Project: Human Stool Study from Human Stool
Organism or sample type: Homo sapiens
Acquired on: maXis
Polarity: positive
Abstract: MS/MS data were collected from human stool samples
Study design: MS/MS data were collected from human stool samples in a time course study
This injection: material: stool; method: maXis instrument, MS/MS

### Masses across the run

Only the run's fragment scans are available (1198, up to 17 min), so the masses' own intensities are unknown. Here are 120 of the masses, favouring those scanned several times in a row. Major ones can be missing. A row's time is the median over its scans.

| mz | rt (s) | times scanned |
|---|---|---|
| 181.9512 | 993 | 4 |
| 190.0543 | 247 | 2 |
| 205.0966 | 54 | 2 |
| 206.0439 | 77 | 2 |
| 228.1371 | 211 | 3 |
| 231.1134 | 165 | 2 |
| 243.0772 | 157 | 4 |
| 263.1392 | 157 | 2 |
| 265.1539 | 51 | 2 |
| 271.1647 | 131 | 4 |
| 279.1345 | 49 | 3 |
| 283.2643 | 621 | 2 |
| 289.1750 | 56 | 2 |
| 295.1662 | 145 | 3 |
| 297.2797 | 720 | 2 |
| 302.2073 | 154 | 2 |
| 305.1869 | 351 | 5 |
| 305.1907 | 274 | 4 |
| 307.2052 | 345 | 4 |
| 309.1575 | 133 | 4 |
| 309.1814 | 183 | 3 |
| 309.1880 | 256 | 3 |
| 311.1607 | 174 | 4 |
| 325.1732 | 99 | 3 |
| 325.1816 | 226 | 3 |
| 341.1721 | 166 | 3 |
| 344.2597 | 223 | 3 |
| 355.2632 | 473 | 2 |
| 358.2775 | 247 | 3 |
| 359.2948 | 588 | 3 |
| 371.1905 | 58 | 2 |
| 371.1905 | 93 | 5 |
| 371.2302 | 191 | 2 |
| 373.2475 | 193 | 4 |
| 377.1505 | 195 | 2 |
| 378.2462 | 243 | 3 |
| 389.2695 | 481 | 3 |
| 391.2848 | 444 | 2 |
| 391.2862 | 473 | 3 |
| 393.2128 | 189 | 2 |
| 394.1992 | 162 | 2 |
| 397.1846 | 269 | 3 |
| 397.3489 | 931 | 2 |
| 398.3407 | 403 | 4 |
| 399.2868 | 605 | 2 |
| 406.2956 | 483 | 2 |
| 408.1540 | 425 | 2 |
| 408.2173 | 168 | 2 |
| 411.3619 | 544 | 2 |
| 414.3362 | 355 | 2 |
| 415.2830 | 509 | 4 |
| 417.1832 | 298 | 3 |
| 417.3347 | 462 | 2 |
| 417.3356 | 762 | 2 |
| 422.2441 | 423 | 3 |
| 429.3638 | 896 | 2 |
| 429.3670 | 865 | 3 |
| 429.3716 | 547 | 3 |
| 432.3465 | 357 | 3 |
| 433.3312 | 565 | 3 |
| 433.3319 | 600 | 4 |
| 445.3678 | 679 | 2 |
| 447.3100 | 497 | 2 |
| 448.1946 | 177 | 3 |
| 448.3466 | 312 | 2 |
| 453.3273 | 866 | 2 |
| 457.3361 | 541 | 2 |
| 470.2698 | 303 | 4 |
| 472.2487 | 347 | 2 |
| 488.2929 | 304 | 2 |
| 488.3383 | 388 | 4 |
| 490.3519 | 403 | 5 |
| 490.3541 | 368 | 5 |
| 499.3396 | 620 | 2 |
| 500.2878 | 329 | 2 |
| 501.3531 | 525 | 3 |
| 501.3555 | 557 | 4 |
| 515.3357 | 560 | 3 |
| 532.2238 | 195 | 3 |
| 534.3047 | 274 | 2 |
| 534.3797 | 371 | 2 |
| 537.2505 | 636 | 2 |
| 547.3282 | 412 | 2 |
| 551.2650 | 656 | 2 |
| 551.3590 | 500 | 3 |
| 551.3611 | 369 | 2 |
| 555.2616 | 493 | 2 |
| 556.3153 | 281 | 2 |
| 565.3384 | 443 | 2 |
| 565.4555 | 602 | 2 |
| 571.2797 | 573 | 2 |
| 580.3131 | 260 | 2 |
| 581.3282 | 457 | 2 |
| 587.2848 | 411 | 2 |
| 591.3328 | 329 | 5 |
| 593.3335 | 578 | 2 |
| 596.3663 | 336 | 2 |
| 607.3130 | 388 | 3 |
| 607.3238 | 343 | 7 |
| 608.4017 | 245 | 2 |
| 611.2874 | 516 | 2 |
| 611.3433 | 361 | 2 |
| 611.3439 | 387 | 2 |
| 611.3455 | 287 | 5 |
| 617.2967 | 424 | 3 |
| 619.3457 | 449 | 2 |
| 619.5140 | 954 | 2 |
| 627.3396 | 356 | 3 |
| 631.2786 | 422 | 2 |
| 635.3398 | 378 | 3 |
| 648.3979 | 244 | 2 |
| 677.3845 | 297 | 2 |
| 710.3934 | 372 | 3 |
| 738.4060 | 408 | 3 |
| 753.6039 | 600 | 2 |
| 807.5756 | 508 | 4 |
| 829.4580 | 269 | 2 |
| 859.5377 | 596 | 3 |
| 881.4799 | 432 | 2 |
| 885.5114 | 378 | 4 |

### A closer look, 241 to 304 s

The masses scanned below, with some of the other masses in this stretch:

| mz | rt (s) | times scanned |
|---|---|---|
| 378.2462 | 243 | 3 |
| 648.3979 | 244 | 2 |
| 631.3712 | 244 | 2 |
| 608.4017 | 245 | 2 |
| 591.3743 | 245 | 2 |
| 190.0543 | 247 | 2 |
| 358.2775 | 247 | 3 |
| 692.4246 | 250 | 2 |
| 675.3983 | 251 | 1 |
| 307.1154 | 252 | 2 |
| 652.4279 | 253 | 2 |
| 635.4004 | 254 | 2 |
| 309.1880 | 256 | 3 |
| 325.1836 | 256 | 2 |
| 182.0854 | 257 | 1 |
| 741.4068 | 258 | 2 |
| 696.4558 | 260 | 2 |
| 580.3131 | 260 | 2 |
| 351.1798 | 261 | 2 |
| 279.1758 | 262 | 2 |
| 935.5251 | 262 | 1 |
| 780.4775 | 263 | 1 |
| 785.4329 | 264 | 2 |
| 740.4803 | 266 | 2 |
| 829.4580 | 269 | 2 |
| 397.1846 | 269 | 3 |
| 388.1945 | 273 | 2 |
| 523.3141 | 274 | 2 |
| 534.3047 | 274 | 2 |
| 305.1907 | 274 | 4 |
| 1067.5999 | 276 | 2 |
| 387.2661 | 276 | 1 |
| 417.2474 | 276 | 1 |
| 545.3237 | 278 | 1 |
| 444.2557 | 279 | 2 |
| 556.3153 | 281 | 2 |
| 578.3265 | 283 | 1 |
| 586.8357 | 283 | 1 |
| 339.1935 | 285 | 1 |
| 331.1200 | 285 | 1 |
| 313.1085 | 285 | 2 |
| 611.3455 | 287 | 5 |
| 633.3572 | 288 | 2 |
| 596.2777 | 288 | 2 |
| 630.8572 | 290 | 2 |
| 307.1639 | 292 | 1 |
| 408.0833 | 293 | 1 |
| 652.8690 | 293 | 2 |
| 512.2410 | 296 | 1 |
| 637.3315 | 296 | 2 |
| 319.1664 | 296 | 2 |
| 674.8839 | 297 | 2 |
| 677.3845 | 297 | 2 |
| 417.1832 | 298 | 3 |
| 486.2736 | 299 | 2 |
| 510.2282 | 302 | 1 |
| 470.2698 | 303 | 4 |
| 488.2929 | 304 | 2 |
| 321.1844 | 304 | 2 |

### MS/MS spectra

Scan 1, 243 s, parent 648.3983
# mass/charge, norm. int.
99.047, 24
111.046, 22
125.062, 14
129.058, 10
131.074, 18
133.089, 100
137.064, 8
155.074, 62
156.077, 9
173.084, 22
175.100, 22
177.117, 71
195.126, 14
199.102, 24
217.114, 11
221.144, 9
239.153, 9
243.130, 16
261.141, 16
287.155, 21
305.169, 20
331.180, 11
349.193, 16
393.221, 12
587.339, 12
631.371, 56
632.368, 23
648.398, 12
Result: Mass differences fit NH3 to 631.371. No formula scored well. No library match.

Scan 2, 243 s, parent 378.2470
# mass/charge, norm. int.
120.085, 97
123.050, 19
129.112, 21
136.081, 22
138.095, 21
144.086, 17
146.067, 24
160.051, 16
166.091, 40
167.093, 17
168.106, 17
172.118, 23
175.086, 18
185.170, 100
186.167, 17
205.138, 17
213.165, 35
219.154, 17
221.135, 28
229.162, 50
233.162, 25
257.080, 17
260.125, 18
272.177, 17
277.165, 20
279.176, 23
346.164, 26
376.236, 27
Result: Tentative composition C22H36NO2S+. A better scan would help confirm this. Much of the strong signal is not assigned to this ion.

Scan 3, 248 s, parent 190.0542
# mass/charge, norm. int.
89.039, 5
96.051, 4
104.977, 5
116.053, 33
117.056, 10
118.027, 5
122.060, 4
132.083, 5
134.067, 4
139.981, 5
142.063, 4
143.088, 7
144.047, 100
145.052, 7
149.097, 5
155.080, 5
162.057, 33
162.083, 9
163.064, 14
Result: Tentative composition C7H12NO3S+. This spectrum alone may not be enough to confirm it.
Peak assignments: 89.039: C7H5+; 116.053: C5H10NS+; 122.060: C7H8NO+; 144.047: C6H10NOS+; 162.057: C6H12NO2S+

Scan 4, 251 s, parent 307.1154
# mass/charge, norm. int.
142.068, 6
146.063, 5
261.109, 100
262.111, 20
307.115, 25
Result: Mass differences fit CH2O2 to 261.109. Tentative formulas, best first: C12H23N2O3S2+, score 0.12. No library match.

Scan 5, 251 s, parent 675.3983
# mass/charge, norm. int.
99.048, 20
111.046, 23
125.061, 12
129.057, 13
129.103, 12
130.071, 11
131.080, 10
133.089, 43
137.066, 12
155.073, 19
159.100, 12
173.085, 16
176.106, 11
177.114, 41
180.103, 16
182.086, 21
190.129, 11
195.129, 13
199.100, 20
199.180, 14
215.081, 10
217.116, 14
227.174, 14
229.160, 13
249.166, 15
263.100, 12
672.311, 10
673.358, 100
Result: By mass alone: 131.080 C5H11N2O2+, 129.103 C6H13N2O+. No formula scored well. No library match.

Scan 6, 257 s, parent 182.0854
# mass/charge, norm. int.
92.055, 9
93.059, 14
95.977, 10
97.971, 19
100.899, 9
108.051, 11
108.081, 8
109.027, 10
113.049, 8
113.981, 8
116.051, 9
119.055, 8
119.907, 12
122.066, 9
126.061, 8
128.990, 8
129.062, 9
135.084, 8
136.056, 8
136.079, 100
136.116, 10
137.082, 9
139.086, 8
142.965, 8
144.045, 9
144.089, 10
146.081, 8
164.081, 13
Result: Mass differences fit CH2O2 to 136.079. By mass alone: 116.051 C8H6N+, 108.081 C7H10N+. No formula scored well. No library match.

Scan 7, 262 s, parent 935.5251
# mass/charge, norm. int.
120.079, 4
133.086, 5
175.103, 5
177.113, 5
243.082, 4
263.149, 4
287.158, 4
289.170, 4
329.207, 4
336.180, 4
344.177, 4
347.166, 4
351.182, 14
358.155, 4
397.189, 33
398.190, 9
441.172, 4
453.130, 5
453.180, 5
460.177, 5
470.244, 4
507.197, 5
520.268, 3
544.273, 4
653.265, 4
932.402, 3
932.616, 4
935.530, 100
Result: By mass alone: 133.086 C6H13O3+. No formula scored well. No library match.

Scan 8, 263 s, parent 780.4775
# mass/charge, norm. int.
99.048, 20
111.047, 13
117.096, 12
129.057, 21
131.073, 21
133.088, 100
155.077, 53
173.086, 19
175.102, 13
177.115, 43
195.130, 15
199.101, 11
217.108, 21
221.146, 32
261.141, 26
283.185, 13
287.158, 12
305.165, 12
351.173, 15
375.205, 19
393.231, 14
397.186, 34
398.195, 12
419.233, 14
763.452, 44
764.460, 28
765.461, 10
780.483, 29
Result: Mass differences fit NH3 to 763.452. No formula scored well. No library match.

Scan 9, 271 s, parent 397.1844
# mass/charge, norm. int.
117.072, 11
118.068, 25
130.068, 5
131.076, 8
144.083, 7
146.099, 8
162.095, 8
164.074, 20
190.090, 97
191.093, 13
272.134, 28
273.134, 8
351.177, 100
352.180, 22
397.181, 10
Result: Tentative composition C20H29O8+. This spectrum alone may not be enough to confirm it. Much of the strong signal is not assigned to this ion.

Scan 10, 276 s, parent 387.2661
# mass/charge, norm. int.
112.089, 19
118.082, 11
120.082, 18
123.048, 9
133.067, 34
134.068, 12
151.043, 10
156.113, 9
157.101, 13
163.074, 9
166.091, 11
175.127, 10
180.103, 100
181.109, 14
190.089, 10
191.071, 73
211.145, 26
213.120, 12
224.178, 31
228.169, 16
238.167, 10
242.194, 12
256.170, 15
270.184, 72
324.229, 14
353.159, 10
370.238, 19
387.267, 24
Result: Tentative composition C23H35N2O3+.
Peak assignments: 157.101: C12H13+; 163.074: C10H11O2+; 191.071: C11H11O3+; 211.145: C11H19N2O2+; 256.170: C17H22NO+; 270.184: C18H24NO+; 324.229: C22H30NO+; 370.238: C23H32NO3+; 387.267: C23H35N2O3+ (precursor)

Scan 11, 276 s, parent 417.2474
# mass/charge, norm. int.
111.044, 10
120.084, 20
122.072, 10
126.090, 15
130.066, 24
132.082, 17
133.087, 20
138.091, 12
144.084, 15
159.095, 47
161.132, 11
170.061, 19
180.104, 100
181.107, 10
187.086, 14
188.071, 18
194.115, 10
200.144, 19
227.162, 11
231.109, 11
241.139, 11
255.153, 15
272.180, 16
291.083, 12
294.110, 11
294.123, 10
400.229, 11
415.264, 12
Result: By mass alone: 161.132 C12H17+, 132.082 C9H10N+, 130.066 C9H8N+. Commonly read as 130.066 (indole methylene), though other structures fit. No formula scored well. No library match.

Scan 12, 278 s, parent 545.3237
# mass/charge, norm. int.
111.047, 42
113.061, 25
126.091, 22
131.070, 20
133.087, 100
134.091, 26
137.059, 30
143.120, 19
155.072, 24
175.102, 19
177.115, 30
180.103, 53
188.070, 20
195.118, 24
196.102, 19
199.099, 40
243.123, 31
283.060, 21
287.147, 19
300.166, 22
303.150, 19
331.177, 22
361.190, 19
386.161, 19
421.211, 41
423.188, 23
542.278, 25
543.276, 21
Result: By mass alone: 113.061 C6H9O2+. No formula scored well. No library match.

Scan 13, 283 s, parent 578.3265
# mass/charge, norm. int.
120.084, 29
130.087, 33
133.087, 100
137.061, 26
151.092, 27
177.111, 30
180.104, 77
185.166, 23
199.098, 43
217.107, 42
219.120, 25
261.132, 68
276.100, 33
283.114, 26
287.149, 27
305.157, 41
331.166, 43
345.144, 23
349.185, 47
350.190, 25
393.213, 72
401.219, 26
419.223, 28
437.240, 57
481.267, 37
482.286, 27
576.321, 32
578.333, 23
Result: By mass alone: 137.061 C8H9O2+, 130.087 C6H12NO2+. No formula scored well. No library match.

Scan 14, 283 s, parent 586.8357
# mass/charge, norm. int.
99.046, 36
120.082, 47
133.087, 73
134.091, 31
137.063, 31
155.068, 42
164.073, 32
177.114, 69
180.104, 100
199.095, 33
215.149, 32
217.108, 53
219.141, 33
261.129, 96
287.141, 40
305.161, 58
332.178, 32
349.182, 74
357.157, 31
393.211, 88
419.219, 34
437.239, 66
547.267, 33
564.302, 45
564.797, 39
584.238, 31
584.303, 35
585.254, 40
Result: By mass alone: 120.082 C8H10N+. Commonly read as 120.082 (phenylalanine immonium), though other structures fit. No formula scored well. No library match.

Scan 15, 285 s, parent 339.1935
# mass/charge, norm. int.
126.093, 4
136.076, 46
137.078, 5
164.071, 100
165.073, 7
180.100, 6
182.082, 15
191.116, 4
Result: Tentative composition C17H27N2O5+.
Peak assignments: 136.076: C8H10NO+; 164.071: C9H10NO2+; 182.082: C9H12NO3+

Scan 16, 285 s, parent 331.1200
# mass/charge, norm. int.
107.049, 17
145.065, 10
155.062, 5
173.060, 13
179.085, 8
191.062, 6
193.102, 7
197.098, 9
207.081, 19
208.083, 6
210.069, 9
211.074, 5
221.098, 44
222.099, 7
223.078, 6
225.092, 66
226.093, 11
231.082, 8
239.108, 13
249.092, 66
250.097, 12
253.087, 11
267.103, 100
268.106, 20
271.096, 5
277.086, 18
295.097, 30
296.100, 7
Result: C18H19O6+; most likely C18H18O6 as [M+H]+. No structure assigned.
Peak assignments: 107.049: C7H7O+; 145.065: C10H9O+; 173.060: C11H9O2+; 179.085: C14H11+; 193.102: C15H13+; 207.081: C15H11O+; 211.074: C14H11O2+; 225.092: C15H13O2+; 231.082: C17H11O+; 239.108: C16H15O2+; 249.092: C17H13O2+; 253.087: C16H13O3+; 267.103: C17H15O3+; 271.096: C16H15O4+; 277.086: C18H13O3+; 295.097: C18H15O4+

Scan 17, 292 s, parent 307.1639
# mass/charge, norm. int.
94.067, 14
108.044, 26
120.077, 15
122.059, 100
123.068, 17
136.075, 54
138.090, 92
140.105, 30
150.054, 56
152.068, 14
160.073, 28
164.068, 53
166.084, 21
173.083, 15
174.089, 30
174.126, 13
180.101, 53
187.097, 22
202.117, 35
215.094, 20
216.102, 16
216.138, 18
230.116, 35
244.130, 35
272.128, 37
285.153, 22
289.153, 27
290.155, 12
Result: Ion formula C16H23N2O4+; adduct and structure open.
Peak assignments: 108.044: C6H6NO+; 122.059: C7H8NO+; 123.068: C7H9NO+•; 136.075: C8H10NO+; 138.090: C8H12NO+; 150.054: C8H8NO2+; 173.083: C11H11NO+•; 180.101: C10H14NO2+; 187.097: C9H15O4+; 215.094: C13H13NO2+•; 216.102: C13H14NO2+; 216.138: C14H18NO+; 230.116: C14H16NO2+; 272.128: C16H18NO3+; 289.153: C16H21N2O3+

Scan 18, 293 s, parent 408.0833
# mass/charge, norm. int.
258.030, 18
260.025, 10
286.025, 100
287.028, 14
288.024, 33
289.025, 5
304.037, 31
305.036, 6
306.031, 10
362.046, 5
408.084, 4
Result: C19H19ClNO7+; most likely C19H18ClNO7 as [M+H]+. No structure assigned. Likely class: Benzene and substituted derivatives.
Peak assignments: 258.030: C14H9ClNO2+; 286.025: C15H9ClNO3+; 288.024: C14H8O7+•; 304.037: C15H11ClNO4+; 306.031: C18H9ClNO2+; 408.084: C19H19ClNO7+ (precursor)
Chance of each structure for C19H18ClNO7 [M+H]+: CCOC(=O)c1c(COCC(=O)O)nc(C)c(C(=O)O)c1-c1ccccc1Cl (49%); CCOC(=O)c1c(C)nc(CO)c(C(=O)OCC(=O)O)c1-c1ccccc1Cl (in silico) (3%); not listed (48%)

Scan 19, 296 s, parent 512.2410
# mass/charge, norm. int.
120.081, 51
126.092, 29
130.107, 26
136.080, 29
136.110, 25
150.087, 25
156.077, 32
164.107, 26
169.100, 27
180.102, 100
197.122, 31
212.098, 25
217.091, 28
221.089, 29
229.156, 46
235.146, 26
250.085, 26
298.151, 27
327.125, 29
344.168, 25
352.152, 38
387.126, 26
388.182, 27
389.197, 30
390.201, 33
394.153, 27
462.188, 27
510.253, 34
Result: By mass alone: 126.092 C7H12NO+, 120.081 C8H10N+. Commonly read as 120.081 (phenylalanine immonium), though other structures fit. No formula scored well. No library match.

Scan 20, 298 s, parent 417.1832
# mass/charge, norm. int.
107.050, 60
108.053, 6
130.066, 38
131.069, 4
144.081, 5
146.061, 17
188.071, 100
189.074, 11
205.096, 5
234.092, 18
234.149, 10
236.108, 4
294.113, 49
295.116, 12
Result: C25H25N2O4+; most likely C25H24N2O4 as [M+H]+. No structure assigned.
Peak assignments: 107.050: C7H7O+; 130.066: C9H8N+; 144.081: C10H10N+; 146.061: C9H8NO+; 188.071: C11H10NO2+; 205.096: C11H13N2O2+; 234.092: C16H12NO+; 236.108: C16H14NO+; 294.113: C18H16NO3+

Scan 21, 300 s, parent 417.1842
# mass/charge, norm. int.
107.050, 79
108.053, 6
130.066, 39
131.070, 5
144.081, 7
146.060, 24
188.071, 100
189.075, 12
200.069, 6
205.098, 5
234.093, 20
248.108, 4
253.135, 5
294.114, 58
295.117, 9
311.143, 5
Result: C25H25N2O4+; most likely C25H24N2O4 as [M+H]+. No structure assigned.
Peak assignments: 107.050: C7H7O+; 130.066: C9H8N+; 144.081: C10H10N+; 146.060: C9H8NO+; 188.071: C11H10NO2+; 200.069: C12H10NO2+; 205.098: C11H13N2O2+; 248.108: C17H14NO+; 294.114: C18H16NO3+; 311.143: C23H19O+

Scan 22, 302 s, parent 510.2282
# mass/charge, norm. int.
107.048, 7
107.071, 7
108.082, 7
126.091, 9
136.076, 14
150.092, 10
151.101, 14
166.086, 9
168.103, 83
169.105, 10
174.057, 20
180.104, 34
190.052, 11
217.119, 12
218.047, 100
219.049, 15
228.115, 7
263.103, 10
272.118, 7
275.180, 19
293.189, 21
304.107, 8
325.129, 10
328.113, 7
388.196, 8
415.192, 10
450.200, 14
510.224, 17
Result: By mass alone: 150.092 C9H12NO+, 108.082 C7H10N+. No formula scored well. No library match.

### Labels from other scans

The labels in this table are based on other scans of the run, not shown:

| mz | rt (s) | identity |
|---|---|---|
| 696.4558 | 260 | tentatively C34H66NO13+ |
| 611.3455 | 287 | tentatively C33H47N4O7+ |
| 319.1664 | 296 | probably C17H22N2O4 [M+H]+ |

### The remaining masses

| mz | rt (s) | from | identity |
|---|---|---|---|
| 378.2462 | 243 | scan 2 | tentatively C22H36NO2S+ (the spectrum may be mixed) |
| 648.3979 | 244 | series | likely a PEG-type polymer or detergent, one of a series 44.026 Da apart in neutral mass |
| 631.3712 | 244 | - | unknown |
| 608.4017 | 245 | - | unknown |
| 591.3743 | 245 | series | likely a PEG-type polymer or detergent, one of a series 44.026 Da apart in neutral mass |
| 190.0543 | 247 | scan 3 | tentatively C7H12NO3S+ |
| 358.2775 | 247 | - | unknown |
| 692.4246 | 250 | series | likely a PEG-type polymer or detergent, one of a series 44.026 Da apart in neutral mass |
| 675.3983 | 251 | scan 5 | unknown |
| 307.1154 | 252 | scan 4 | unknown |
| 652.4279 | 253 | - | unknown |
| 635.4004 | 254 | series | likely a PEG-type polymer or detergent, one of a series 44.026 Da apart in neutral mass |
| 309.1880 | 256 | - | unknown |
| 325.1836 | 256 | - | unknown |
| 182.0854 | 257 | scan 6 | unknown |
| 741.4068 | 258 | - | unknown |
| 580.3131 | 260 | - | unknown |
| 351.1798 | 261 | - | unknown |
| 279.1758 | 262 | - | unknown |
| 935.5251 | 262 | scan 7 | unknown |
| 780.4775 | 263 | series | likely a PEG-type polymer or detergent, one of a series 44.026 Da apart in neutral mass |
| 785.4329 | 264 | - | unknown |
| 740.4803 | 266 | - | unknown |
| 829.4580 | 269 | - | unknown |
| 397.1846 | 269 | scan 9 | tentatively C20H29O8+ (the spectrum may be mixed) |
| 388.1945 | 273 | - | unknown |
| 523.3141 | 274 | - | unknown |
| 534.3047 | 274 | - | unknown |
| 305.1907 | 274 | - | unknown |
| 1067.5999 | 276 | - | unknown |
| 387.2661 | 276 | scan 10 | tentatively C23H35N2O3+ |
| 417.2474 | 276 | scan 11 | unknown |
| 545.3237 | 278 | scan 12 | unknown |
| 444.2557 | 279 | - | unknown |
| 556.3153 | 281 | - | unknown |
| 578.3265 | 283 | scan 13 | unknown |
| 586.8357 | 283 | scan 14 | unknown |
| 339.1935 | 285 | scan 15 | tentatively C17H27N2O5+ |
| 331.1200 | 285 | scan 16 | probably C18H18O6 [M+H]+ |
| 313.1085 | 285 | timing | probably [M+H-H2O]+ of the molecule that gives 331.1200 (C18H18O6) |
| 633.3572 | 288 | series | likely a PEG-type polymer or detergent, one of a series 44.026 Da apart in neutral mass |
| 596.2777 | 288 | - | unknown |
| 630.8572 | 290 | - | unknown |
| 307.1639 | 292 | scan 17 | C16H23N2O4+ |
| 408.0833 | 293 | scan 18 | probably C19H18ClNO7 [M+H]+ |
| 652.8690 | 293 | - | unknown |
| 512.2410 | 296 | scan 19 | unknown |
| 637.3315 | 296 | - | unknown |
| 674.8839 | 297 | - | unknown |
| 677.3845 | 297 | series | likely a PEG-type polymer or detergent, one of a series 44.026 Da apart in neutral mass |
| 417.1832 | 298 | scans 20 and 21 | probably C25H24N2O4 [M+H]+ |
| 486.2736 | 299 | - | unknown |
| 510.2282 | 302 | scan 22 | unknown |
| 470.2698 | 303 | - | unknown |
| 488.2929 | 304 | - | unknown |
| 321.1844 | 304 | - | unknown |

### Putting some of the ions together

- At 285 s, 2 masses probably come from one molecule, C18H18O6: 331.1200 [M+H]+ and 313.1085 [M+H-H2O]+.